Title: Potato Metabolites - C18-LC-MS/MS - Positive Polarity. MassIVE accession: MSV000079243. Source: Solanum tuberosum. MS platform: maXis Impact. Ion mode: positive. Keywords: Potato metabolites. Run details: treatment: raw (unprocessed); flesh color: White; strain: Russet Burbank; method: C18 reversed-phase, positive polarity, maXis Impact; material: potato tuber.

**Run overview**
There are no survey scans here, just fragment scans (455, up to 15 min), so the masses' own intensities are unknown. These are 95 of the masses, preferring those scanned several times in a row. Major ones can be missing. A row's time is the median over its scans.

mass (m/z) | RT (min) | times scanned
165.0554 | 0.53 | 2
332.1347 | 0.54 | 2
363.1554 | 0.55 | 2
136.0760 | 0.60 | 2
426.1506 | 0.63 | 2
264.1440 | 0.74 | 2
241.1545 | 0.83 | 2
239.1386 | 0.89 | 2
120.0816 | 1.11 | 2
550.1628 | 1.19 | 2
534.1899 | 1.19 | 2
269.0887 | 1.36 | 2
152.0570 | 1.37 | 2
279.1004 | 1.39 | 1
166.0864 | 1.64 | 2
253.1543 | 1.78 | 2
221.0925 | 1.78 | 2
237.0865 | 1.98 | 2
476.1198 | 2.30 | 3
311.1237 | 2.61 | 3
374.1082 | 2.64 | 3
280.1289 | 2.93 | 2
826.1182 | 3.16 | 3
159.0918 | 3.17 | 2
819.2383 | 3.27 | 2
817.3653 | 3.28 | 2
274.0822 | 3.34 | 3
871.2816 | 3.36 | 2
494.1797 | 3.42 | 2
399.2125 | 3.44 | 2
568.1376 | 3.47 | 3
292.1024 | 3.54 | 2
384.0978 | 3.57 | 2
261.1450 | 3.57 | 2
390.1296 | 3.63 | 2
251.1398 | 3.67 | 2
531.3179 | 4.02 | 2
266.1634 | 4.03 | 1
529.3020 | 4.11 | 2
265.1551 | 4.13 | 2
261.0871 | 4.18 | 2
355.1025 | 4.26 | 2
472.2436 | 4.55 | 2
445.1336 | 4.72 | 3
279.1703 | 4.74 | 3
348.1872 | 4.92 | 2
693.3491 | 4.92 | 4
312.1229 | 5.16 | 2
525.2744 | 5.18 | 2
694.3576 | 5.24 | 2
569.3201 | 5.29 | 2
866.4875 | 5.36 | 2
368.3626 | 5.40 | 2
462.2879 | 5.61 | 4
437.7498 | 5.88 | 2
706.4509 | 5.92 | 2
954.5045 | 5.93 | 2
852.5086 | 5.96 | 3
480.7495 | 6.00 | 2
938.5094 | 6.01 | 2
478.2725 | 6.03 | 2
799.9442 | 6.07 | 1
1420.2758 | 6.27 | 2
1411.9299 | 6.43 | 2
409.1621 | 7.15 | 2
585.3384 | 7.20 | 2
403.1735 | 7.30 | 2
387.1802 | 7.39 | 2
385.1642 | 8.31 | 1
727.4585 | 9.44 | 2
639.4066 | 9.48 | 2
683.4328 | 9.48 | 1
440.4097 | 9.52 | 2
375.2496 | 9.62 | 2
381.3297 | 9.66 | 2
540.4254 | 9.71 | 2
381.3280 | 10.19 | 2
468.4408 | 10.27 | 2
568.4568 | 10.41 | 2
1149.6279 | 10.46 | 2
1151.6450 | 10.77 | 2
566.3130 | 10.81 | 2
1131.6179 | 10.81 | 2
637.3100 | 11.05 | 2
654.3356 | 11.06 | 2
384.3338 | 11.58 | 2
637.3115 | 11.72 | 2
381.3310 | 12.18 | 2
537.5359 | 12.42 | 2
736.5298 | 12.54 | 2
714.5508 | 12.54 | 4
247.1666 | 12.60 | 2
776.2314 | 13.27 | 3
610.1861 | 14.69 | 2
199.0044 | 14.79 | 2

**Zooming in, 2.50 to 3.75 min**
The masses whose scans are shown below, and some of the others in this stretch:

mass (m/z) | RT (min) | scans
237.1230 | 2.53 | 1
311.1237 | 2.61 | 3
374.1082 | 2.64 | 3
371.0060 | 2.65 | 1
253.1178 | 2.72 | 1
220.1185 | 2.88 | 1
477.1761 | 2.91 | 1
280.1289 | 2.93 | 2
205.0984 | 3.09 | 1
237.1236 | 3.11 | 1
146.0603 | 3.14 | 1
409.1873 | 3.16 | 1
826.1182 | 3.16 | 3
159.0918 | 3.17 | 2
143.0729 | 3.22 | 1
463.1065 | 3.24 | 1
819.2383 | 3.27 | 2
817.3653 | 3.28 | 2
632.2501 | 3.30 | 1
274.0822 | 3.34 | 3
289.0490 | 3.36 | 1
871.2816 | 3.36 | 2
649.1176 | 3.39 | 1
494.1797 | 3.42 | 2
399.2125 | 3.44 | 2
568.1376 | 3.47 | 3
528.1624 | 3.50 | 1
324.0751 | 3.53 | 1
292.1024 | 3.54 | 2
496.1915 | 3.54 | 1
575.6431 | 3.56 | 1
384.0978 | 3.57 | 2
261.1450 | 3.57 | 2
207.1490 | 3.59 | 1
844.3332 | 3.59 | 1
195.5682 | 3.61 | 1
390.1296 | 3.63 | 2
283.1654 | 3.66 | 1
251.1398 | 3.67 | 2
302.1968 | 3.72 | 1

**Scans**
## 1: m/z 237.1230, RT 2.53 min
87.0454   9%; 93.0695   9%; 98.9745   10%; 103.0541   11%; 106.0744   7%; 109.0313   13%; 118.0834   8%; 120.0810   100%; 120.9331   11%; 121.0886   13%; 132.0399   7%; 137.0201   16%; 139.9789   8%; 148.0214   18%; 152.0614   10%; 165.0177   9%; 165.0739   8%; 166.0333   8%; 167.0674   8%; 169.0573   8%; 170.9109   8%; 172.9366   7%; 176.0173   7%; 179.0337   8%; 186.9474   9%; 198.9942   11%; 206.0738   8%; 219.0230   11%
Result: C12H17N2O3+; most likely C12H16N2O3 as [M+H]+. No structure assigned. Confidence 0.73.
Fragment ions: 93.0695 C7H9+; 103.0541 C8H7+; 120.0810 C8H10N+; 121.0886 C8H11N+•

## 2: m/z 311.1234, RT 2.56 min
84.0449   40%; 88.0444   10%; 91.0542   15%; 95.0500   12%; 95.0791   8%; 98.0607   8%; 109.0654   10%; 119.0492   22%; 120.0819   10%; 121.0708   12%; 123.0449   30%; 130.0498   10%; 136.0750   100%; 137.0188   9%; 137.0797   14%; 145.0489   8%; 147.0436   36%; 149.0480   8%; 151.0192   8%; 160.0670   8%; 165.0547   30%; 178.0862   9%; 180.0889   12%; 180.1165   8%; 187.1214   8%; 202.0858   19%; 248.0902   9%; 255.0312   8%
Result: Likely Glutamyltyrosine, NC(CCC(=O)NC(Cc1ccc(O)cc1)C(=O)O)C(=O)O (C14H18N2O6, [M+H]+). Confidence 0.78. Likely class: Carboxylic acids and derivatives.
Ranked candidates for C14H18N2O6 [M+H]+: Glutamyltyrosine, NC(CCC(=O)NC(Cc1ccc(O)cc1)C(=O)O)C(=O)O, p=78%; not listed, p=22%
Fragment ions: 84.0449 C4H6NO+; 91.0542 C7H7+ benzyl/tropylium; 95.0500 C6H7O+ from *c1ccc(O)cc1; 98.0607 C5H8NO+; 109.0654 C7H9O+ from *Cc1ccc(O)cc1; 119.0492 C8H7O+; 120.0819 C8H10N+ phenylalanine immonium; 123.0449 C7H7O2+; 130.0498 C5H8NO3+ from *C(=O)CCC(N)C(=O)O; 136.0750 C8H10NO+ tyrosine immonium; 137.0188 C2H5N2O5+; 145.0489 C6H9O4+; 147.0436 C9H7O2+; 165.0547 C9H9O3+ from *C(Cc1ccc(O)cc1)C(=O)O; 178.0862 C10H12NO2+; 180.0889 C9H12N2O2+•; 202.0858 C12H12NO2+

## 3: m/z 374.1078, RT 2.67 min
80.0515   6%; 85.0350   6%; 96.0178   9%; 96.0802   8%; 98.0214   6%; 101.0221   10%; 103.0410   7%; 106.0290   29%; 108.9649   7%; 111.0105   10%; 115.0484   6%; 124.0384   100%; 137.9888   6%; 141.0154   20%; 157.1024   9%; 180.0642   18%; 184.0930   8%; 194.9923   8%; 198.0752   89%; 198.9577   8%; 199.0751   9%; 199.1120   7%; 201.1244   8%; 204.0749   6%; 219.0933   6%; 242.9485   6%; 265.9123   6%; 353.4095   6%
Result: Tentative composition C15H20NO10+. Confidence 0.85.
Fragment ions: 96.0802 C6H10N+; 106.0290 C6H4NO+; 124.0384 C6H6NO2+; 198.0752 C9H12NO4+; 199.0751 C13H11O2+; 199.1120 C14H15O+

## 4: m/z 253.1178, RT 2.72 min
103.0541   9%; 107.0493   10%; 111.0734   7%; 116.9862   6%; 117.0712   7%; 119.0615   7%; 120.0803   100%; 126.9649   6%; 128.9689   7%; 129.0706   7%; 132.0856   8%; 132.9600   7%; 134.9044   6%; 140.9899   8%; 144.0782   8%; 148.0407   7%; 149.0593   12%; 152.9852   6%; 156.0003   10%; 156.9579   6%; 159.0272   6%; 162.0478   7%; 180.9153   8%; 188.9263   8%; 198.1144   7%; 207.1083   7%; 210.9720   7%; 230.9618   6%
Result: C12H17N2O4+; most likely C12H16N2O4 as [M+H]+. No structure assigned. Confidence 0.82. Likely class: Carboxylic acids and derivatives.
Ranked candidates for C12H16N2O4 [M+H]+: Ser-phe, NC(CO)C(=O)NC(Cc1ccccc1)C(=O)O, p=9%; H-Phe-Ser-OH, NC(Cc1ccccc1)C(=O)NC(CO)C(=O)O, p=8%; not listed, p=83%
Fragment ions: 103.0541 C8H7+; 107.0493 C7H7O+; 119.0615 C7H7N2+; 120.0803 C8H10N+; 129.0706 C10H9+; 149.0593 C9H9O2+

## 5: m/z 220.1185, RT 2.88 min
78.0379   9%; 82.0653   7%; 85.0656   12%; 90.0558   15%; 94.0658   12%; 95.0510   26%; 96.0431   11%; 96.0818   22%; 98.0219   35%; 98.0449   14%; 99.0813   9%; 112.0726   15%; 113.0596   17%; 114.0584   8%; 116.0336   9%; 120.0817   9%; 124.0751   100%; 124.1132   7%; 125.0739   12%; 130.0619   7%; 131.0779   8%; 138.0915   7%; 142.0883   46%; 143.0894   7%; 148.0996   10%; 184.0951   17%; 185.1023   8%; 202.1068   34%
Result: Likely pantothenic acid, CC(C)(CO)C(O)C(=O)NCCC(=O)O (C9H17NO5, [M+H]+). Confidence 0.88. Likely class: Organooxygen compounds.
Ranked candidates for C9H17NO5 [M+H]+: pantothenic acid, CC(C)(CO)C(O)C(=O)NCCC(=O)O, p=88%; not listed, p=12%
Fragment ions: 82.0653 C5H8N+; 85.0656 C5H9O+; 90.0558 C3H8NO2+; 94.0658 C6H8N+; 96.0818 C6H10N+; 99.0813 C6H11O+; 113.0596 C6H9O2+; 116.0336 C4H6NO3+ from *C(=O)NCCC(=O)O; 120.0817 C8H10N+; 124.0751 C7H10NO+; 138.0915 C8H12NO+; 202.1068 C9H16NO4+ (H2O lost)

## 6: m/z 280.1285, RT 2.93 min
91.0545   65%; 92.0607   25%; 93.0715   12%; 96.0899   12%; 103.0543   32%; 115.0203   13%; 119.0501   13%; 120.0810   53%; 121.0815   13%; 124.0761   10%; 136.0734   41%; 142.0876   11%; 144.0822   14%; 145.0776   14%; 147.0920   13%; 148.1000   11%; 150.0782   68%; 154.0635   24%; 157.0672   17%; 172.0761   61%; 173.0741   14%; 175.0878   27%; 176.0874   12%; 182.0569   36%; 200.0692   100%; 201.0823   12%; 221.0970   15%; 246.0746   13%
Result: Tentative composition C13H18N3O4+. This scan alone may not settle the call. Confidence 0.72.
Fragment ions: 91.0545 C7H7+; 103.0543 C8H7+; 119.0501 C8H7O+; 120.0810 C8H10N+; 124.0761 C7H10NO+; 147.0920 C9H11N2+; 148.1000 C9H12N2+•; 150.0782 C8H10N2O+•; 154.0635 C8H10O3+•; 172.0761 C11H10NO+; 175.0878 C10H11N2O+; 182.0569 C7H8N3O3+ (C6H10O lost)

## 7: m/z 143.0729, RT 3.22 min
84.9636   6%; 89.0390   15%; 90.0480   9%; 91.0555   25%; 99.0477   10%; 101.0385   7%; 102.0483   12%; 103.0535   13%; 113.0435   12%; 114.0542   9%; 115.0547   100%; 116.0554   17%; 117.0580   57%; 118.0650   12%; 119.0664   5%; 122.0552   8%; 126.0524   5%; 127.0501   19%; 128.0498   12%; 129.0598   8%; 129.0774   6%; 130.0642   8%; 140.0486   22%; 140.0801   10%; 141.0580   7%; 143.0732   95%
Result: Low-mass fragments fit 128.0498 C9H6N+, 115.0547 C9H7+, 103.0535 C8H7+, 101.0385 C8H5+, 89.0390 C7H5+. No confident formula. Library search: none.

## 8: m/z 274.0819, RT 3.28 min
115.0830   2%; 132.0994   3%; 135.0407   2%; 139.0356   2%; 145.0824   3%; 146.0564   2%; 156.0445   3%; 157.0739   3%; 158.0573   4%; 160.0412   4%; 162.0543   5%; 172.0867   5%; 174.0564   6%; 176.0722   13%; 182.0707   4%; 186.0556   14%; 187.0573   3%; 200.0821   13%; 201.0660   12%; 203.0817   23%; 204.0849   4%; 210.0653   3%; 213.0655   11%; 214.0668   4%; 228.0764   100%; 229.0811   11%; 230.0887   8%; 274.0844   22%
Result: C13H12N3O4+; most likely C13H11N3O4 as [M+H]+. No structure assigned. Confidence 0.77.
Fragment ions: 162.0543 C9H8NO2+; 172.0867 C10H10N3+; 182.0707 C11H8N3+ (C2H4O4 lost); 186.0556 C11H8NO2+ (C2H4N2O2 lost); 200.0821 C11H10N3O+ (C2H2O3 lost); 201.0660 C11H9N2O2+ (C2H3NO2 lost); 203.0817 C11H11N2O2+ (C2HNO2 lost); 213.0655 C12H9N2O2+ (CH3NO2 lost); 228.0764 C12H10N3O2+ (CH2O2 lost); 274.0844 precursor

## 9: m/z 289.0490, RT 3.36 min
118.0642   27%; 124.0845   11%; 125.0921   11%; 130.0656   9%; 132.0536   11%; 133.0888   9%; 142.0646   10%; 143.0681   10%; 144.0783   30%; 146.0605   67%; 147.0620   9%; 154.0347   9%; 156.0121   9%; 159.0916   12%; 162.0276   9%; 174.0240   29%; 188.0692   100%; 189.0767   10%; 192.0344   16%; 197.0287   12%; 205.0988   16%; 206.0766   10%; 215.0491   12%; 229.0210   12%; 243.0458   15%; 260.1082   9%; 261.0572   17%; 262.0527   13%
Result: Mass differences fit C2H2O3 to 215.0491. Tentative formulas, best first: C10H13N2O6S+ 0.55. If right, neutral C10H12N2O6S, [M+H]+. If C10H13N2O6S+: peaks explained: 215.0491 C8H11N2O3S+, 189.0767 C8H13O5+, 156.0121 C6H6NO2S+, 154.0347 C3H8NO6+, 146.0605 C9H8NO+, 142.0646 C10H8N+, 130.0656 C9H8N+, 118.0642 C8H8N+. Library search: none.

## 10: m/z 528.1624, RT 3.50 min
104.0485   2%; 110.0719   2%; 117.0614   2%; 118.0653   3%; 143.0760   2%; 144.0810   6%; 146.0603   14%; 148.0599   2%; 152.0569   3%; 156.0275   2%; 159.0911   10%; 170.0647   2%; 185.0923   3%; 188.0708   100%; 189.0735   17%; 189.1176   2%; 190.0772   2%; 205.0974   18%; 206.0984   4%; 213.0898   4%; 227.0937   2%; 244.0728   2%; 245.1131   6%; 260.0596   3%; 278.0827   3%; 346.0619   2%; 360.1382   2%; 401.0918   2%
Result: Low-mass fragments fit 159.0911 C10H11N2+, 144.0810 C10H10N+. No confident formula. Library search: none.

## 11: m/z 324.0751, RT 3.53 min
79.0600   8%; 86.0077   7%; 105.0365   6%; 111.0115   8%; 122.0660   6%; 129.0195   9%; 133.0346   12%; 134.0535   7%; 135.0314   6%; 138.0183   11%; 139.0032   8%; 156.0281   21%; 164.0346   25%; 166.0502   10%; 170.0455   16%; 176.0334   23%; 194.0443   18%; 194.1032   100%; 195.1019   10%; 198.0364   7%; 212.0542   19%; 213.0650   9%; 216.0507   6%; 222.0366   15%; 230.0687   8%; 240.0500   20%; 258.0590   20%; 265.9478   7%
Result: Tentative formulas, best first: C11H18NO8S+ 0.24. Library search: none.

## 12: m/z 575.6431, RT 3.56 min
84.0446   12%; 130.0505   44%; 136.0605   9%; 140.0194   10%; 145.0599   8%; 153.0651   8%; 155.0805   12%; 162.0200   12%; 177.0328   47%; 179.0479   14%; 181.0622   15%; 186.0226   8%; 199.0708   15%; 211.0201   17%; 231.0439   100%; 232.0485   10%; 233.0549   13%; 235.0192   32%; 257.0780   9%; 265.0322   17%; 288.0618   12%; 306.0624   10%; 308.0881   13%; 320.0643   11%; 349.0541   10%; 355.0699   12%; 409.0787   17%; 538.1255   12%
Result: Low-mass fragments fit 145.0599 C5H9N2O3+, 130.0505 C5H8NO3+, 84.0446 C4H6NO+. No confident formula. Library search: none.

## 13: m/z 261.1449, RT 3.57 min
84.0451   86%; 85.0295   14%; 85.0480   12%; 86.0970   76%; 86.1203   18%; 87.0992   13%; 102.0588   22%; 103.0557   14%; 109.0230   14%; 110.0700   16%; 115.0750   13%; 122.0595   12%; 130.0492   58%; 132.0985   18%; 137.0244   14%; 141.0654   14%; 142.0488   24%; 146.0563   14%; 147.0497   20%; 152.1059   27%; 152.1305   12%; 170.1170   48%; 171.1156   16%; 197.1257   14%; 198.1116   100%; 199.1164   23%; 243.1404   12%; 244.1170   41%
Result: Tentatively CC(C)CC(NC(CCC(N)=O)C(=O)O)C(=O)O or a related isomer (C11H20N2O5, [M+H]+). Confidence 0.55. Likely class: Carboxylic acids and derivatives.
Fragment ions: 84.0451 C4H6NO+; 86.0970 C5H12N+; 115.0750 C6H11O2+; 122.0595 C7H8NO+; 130.0492 C5H8NO3+; 137.0244 C7H5O3+; 141.0654 C6H9N2O2+; 170.1170 C9H16NO2+ (C2H5NO3 lost); 198.1116 C10H16NO3+ (CH5NO2 lost); 244.1170 C11H18NO5+ (NH3 lost)

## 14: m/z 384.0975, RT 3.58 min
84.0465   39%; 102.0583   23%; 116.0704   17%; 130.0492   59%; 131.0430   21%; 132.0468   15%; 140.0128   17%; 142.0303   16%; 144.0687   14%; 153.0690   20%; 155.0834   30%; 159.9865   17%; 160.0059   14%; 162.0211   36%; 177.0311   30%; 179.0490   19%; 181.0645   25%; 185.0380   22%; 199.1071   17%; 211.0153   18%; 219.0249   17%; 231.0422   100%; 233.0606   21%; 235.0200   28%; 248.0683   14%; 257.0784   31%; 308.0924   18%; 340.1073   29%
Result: Tentative composition C14H18N5O6S+. Confidence 0.64.
Ranked candidates for C14H17N5O6S [M+H]+: Cc1nnc(NS(=O)(=O)c2ccc(NC(=O)CCC(N)C(=O)O)cc2)o1 (in silico), p=12%; not listed, p=88%
Fragment ions: 116.0704 C5H10NO2+; 130.0492 C5H8NO3+; 142.0303 C4H6N4S+•; 144.0687 C9H8N2+•; 160.0059 C5H6NO3S+; 185.0380 C7H9N2O2S+; 199.1071 C9H15N2O3+; 233.0606 C8H13N2O4S+; 340.1073 C13H18N5O4S+ (CO2 lost)

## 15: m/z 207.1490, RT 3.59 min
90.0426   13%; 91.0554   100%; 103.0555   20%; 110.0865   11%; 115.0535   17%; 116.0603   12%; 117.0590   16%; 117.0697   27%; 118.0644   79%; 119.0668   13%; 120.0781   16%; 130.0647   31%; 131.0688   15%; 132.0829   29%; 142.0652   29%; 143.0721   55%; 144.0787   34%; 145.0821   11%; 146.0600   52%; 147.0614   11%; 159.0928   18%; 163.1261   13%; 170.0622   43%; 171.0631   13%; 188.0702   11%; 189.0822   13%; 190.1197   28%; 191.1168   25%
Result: The ion is C12H19N2O+. This scan alone may not settle the call.

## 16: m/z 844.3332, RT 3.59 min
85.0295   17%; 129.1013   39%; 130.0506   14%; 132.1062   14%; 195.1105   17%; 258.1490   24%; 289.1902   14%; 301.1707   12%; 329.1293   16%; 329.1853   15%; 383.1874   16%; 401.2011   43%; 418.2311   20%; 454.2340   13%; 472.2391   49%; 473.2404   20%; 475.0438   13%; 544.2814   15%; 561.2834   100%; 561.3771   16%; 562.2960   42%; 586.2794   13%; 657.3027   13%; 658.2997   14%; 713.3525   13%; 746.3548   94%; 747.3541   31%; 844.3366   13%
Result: Tentatively CC(=O)NC1C(OP(=O)(O)O)OC(CO)C(O)C1OC(C)C(=O)NC(C)C(=O)NC(CCC(=O)NC(CCCCN)C(=O)NC(C)C(=O)NC(C)C(=O)O)C(=O)O or a related isomer (C31H54N7O18P, [M+H]+). This scan alone may not settle the call. Confidence 0.54.
Fragment ions: 130.0506 C5H8NO3+; 746.3548 C31H52N7O14+ (H3PO4 lost); 844.3366 precursor

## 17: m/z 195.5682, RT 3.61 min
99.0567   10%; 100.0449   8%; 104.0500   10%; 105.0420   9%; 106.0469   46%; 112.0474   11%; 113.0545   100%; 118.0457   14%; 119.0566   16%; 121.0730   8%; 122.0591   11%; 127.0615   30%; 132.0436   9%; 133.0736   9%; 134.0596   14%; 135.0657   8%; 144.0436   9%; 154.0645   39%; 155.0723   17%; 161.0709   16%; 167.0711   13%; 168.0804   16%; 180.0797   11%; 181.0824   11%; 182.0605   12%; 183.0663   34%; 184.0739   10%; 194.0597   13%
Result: No confident formula. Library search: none.

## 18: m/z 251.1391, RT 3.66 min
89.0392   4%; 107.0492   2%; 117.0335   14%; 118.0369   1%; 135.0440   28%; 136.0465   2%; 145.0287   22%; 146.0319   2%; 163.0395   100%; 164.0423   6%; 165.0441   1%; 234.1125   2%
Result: Likely Caffeoyl putrescin, NCCCCNC(=O)C=Cc1ccc(O)c(O)c1 (C13H18N2O3, [M+H]+). Confidence 0.88. Likely class: Cinnamic acids and derivatives.
Ranked candidates for C13H18N2O3 [M+H]+: Caffeoyl putrescin, NCCCCNC(=O)C=Cc1ccc(O)c(O)c1, p=88%; not listed, p=12%
Fragment ions: 89.0392 C7H5+; 117.0335 C8H5O+; 135.0440 C8H7O2+ from *C=Cc1ccc(O)c(O)c1; 163.0395 C9H7O3+ caffeoyl acylium

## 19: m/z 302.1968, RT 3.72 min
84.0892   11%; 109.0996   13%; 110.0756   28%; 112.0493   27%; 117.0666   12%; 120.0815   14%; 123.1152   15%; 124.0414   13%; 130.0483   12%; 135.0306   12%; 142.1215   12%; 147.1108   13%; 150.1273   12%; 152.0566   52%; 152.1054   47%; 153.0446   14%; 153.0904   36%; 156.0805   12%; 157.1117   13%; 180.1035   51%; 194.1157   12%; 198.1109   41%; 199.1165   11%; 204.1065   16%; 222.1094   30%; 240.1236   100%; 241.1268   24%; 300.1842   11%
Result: Low-mass fragments fit 150.1273 C10H16N+. No confident formula. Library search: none.

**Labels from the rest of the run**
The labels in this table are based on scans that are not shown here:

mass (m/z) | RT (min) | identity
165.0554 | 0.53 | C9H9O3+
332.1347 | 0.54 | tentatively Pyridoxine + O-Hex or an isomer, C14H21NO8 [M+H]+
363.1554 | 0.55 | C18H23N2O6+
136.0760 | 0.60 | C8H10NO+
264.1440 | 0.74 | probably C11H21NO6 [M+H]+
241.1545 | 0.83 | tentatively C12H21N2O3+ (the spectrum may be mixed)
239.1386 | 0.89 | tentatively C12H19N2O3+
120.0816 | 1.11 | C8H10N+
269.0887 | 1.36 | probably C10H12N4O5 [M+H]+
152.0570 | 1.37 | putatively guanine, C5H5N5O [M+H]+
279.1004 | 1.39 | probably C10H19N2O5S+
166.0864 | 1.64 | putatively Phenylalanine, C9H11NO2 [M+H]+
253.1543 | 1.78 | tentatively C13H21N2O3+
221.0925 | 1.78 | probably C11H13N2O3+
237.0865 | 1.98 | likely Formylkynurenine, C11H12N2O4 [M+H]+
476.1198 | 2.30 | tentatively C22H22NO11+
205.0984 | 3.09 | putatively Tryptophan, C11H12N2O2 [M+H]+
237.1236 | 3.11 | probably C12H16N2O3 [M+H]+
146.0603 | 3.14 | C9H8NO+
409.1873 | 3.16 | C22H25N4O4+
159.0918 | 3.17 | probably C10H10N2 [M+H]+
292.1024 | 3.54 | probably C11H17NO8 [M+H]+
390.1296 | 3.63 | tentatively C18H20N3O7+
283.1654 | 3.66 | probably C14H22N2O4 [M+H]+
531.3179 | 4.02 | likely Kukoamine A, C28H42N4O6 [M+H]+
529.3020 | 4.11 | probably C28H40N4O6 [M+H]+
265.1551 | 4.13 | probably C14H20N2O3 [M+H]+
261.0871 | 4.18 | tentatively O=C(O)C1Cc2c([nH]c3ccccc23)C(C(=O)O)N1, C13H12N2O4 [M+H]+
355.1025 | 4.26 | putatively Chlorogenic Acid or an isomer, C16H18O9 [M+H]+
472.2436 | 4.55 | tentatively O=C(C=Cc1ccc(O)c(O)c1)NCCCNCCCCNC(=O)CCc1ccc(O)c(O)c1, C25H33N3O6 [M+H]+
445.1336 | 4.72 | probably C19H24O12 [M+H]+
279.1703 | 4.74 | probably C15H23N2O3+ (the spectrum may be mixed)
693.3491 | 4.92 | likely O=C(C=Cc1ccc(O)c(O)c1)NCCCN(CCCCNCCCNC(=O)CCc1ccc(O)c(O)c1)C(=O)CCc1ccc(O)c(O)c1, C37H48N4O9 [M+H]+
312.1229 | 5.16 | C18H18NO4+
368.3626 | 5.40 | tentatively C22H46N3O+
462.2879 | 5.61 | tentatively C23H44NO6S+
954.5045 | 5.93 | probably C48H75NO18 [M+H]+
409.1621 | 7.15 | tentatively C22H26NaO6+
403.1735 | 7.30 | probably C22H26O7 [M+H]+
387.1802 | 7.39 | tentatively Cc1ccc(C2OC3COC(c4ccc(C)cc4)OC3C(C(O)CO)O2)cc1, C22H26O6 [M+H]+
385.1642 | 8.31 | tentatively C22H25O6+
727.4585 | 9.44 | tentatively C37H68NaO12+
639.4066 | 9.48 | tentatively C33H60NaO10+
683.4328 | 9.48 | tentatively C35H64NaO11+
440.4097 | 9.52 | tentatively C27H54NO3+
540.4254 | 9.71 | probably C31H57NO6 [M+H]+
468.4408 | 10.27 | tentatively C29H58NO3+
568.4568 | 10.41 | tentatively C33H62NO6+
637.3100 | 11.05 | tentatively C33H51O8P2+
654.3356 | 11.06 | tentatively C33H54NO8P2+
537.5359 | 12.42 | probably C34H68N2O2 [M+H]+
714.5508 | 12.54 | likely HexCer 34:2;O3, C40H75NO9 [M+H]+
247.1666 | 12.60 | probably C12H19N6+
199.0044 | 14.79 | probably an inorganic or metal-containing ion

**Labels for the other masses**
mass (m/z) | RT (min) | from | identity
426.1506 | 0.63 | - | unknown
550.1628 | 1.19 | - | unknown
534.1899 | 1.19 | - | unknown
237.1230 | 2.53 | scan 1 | probably C12H16N2O3 [M+H]+
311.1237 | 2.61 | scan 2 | likely Glutamyltyrosine, C14H18N2O6 [M+H]+
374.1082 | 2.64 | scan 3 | tentatively C15H20NO10+
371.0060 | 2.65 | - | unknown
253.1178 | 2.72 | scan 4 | probably C12H16N2O4 [M+H]+
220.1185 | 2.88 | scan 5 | likely pantothenic acid, C9H17NO5 [M+H]+
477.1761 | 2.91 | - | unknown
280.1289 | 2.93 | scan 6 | tentatively C13H18N3O4+
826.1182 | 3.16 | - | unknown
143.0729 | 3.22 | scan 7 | unknown
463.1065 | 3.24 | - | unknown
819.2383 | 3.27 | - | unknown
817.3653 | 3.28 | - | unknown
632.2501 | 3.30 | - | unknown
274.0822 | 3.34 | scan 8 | probably C13H11N3O4 [M+H]+
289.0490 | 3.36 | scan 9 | unknown
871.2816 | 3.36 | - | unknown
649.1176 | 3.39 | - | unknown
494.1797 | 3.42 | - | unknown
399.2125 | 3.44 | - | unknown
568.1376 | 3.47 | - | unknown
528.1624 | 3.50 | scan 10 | unknown
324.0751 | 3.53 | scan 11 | unknown
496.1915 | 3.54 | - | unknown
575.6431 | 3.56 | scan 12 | unknown
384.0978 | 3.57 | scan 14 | tentatively C14H18N5O6S+
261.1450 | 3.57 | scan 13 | tentatively CC(C)CC(NC(CCC(N)=O)C(=O)O)C(=O)O or an isomer, C11H20N2O5 [M+H]+
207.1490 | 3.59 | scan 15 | probably C12H19N2O+
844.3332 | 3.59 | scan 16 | tentatively CC(=O)NC1C(OP(=O)(O)O)OC(CO)C(O)C1OC(C)C(=O)NC(C)C(=O)NC(CCC(=O)NC(CCCCN)C(=O)NC(C)C(=O)NC(C)C(=O)O)C(=O)O or an isomer, C31H54N7O18P [M+H]+
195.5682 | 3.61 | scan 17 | unknown
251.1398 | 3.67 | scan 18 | likely Caffeoyl putrescin, C13H18N2O3 [M+H]+
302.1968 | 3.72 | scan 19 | unknown
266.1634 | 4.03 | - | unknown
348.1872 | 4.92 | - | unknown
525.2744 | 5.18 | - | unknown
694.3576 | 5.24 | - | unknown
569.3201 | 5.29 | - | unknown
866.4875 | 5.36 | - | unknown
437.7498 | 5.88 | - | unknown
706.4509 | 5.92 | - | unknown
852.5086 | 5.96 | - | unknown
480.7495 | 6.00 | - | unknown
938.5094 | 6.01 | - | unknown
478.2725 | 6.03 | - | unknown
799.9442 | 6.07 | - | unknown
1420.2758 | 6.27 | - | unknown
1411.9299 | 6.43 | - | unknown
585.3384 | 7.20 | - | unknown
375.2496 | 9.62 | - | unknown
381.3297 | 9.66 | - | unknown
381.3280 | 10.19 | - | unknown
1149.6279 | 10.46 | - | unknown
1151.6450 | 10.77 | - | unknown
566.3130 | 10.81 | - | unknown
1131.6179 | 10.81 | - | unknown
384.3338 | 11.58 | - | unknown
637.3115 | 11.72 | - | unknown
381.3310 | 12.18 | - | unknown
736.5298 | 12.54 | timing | probably [M+Na]+ of the molecule that gives 714.5508 (likely HexCer 34:2;O3)
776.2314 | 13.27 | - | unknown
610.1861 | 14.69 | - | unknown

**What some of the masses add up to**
- At 12.54 min, 2 masses probably come from one molecule, likely HexCer 34:2;O3 (C40H75NO9): 714.5508 [M+H]+ and 736.5298 [M+Na]+.